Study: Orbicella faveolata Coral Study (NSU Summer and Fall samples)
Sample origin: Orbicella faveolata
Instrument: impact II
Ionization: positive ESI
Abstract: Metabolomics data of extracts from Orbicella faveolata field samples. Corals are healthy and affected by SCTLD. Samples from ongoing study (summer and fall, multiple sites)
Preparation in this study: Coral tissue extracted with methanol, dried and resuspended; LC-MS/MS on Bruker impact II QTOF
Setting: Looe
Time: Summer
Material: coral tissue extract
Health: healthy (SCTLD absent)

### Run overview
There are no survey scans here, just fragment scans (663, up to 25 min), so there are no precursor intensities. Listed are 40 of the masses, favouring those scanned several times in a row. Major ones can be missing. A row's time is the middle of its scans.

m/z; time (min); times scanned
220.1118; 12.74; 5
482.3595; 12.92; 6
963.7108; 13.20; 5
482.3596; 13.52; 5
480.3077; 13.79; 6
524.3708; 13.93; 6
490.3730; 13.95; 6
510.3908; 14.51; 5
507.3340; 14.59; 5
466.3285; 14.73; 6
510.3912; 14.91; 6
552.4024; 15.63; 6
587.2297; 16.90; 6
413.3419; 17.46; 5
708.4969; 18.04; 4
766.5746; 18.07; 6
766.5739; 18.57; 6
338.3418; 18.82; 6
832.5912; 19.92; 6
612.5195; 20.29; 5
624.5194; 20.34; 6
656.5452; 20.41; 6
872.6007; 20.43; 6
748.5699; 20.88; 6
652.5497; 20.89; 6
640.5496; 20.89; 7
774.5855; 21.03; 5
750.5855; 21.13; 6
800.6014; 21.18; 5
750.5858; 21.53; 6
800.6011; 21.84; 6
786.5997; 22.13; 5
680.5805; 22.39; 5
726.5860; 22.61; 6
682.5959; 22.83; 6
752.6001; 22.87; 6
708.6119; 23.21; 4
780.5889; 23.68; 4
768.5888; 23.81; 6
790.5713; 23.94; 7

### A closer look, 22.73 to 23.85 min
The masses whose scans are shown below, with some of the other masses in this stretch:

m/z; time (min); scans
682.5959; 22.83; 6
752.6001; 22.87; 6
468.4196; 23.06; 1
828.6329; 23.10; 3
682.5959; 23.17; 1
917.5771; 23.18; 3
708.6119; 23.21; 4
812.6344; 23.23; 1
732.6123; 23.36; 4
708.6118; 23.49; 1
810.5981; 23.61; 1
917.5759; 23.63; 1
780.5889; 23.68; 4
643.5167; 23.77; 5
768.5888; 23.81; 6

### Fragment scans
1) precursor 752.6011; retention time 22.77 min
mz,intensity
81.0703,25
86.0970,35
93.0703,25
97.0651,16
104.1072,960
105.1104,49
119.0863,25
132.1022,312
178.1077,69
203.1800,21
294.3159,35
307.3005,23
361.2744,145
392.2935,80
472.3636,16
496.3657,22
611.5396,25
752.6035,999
Best ion formula, uncertain: C44H82NO8+.
Annotated peaks:
104.1072: C5H14NO+
132.1022: C6H14NO2+
178.1077: C7H16NO4+
361.2744: C23H37O3+
752.6035: C44H82NO8+ precursor

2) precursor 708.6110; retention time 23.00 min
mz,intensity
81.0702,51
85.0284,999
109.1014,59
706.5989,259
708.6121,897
Best ion formula, uncertain: C43H82NO6+. A better scan would help confirm this. Estimated probability 0.67.
Annotated peaks:
81.0702: C6H9+
85.0284: C4H5O2+
109.1014: C8H13+
708.6121: C43H82NO6+ precursor

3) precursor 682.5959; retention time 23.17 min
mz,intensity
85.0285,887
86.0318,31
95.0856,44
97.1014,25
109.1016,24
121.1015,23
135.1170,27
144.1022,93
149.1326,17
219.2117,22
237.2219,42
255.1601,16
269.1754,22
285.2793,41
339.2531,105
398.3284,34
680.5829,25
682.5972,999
Formula candidates: C41H80NO6+ 0.88. Under C41H80NO6+: peaks explained: 339.2531 C20H35O4+, 285.2793 C18H37O2+, 237.2219 C16H29O+, 95.0856 C7H11+, 85.0285 C4H5O2+. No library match.

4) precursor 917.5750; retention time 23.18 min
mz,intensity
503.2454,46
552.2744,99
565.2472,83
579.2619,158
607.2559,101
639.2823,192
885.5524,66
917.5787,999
Best ion formula, uncertain: C56H77N4O7+. A better scan would help confirm this. Estimated probability 0.69.
Structure candidates for C56H76N4O7 [M+H]+, most likely first:
C=Cc1c(C)c2cc3nc(c4c5nc(cc6[nH]c(cc1[nH]2)c(C)c6CC)C(C)=C5C(=O)OC4(OC)C(=O)OC)C(CCC(=O)OCC=C(C)CCCC(C)CCCC(C)CCCC(C)C)C3C 26%
C=Cc1c2[nH]c(c1C)C=C1N=C(C(=C(O)C(=O)OC)C3=NC(=CC4=NC(=C2)C(C)=C4CC)C(C)=C3C(=O)OC)C(CCC(=O)OCC=C(C)CCCC(C)CCCC(C)CCCC(C)C)C1C 17%
something else 57%
Annotated peaks:
503.2454: C32H31N4O2+
552.2744: C35H38NO5+
565.2472: C35H35NO6+•
579.2619: C34H35N4O5+
607.2559: C35H35N4O6+
639.2823: C36H39N4O7+
885.5524: C55H73N4O6+ (loss of CH4O)
917.5787: C56H77N4O7+ precursor

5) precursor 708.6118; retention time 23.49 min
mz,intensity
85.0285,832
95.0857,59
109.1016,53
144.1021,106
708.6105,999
Best ion formula, uncertain: C43H82NO6+. A better scan would help confirm this. Estimated probability 0.71.
Annotated peaks:
85.0285: C4H5O2+
95.0857: C7H11+
109.1016: C8H13+
144.1021: C7H14NO2+
708.6105: C43H82NO6+ precursor

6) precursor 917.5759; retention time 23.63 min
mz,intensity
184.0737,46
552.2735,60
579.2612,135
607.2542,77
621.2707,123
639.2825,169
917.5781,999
Ion C56H77N4O7+, likely [M+H]+ of C56H76N4O7; structure open. Estimated probability 0.74. Likely class: Tetrapyrroles and derivatives. A better scan would help confirm this.
Structure candidates for C56H76N4O7 [M+H]+, most likely first:
C=Cc1c(C)c2cc3nc(c4c5nc(cc6[nH]c(cc1[nH]2)c(C)c6CC)C(C)=C5C(=O)OC4(OC)C(=O)OC)C(CCC(=O)OCC=C(C)CCCC(C)CCCC(C)CCCC(C)C)C3C 29%
C=Cc1c2[nH]c(c1C)C=C1N=C(C(=C(O)C(=O)OC)C3=NC(=CC4=NC(=C2)C(C)=C4CC)C(C)=C3C(=O)OC)C(CCC(=O)OCC=C(C)CCCC(C)CCCC(C)CCCC(C)C)C1C 20%
something else 51%
Annotated peaks:
579.2612: C34H35N4O5+
607.2542: C35H35N4O6+
621.2707: C36H37N4O6+
639.2825: C36H39N4O7+
917.5781: C56H77N4O7+ precursor

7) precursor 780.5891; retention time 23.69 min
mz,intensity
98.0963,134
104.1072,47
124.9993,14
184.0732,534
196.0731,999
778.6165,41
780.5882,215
Best ion formula, uncertain: C45H83NO7P+. Estimated probability 0.89. Likely class: Glycerophospholipids.
Annotated peaks:
98.0963: C6H12N+
104.1072: C5H14NO+
196.0731: C6H15NO4P+
780.5882: C45H83NO7P+ precursor

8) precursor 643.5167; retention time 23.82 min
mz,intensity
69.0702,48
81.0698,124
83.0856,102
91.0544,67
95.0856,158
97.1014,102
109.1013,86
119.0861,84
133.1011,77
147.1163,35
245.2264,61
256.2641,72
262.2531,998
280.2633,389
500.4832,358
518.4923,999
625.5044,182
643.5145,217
Ion C36H72N2O5P+, likely [M+H]+ of C36H71N2O5P; structure open. Estimated probability 0.73.
Structure candidates for C36H71N2O5P [M+H]+, most likely first:
CCCCCCCCCC=CCCC=CC(O)C(COP(=O)(O)CCN)NC(=O)CCCCCCCCCCCCCCC 35%
something else 65%
Annotated peaks:
69.0702: C5H9+
81.0698: C6H9+
83.0856: C6H11+
91.0544: C7H7+
95.0856: C7H11+
97.1014: C7H13+
109.1013: C8H13+
119.0861: C9H11+
133.1011: C10H13+
245.2264: C18H29+
256.2641: C16H34NO+
262.2531: C18H32N+
280.2633: C18H34NO+
500.4832: C34H62NO+
518.4923: C34H64NO2+ (loss of C2H8NO3P)
643.5145: C36H72N2O5P+ precursor

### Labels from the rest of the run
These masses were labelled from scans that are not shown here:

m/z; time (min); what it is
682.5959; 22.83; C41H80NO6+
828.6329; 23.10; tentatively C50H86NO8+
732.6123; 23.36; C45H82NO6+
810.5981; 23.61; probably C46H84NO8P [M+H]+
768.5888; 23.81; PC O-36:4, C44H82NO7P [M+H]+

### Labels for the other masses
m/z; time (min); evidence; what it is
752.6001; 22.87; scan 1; tentatively C44H82NO8+
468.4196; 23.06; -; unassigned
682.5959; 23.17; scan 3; unassigned
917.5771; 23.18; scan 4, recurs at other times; tentatively C56H77N4O7+ (perhaps background, or a peak's tail)
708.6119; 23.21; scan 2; tentatively C43H82NO6+
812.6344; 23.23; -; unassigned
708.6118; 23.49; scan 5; tentatively C43H82NO6+
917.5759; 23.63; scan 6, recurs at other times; probably C56H76N4O7 [M+H]+ (perhaps background, or a peak's tail)
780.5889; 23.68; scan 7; tentatively C45H83NO7P+
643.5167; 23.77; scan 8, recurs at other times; probably C36H71N2O5P [M+H]+ (perhaps background, or a peak's tail)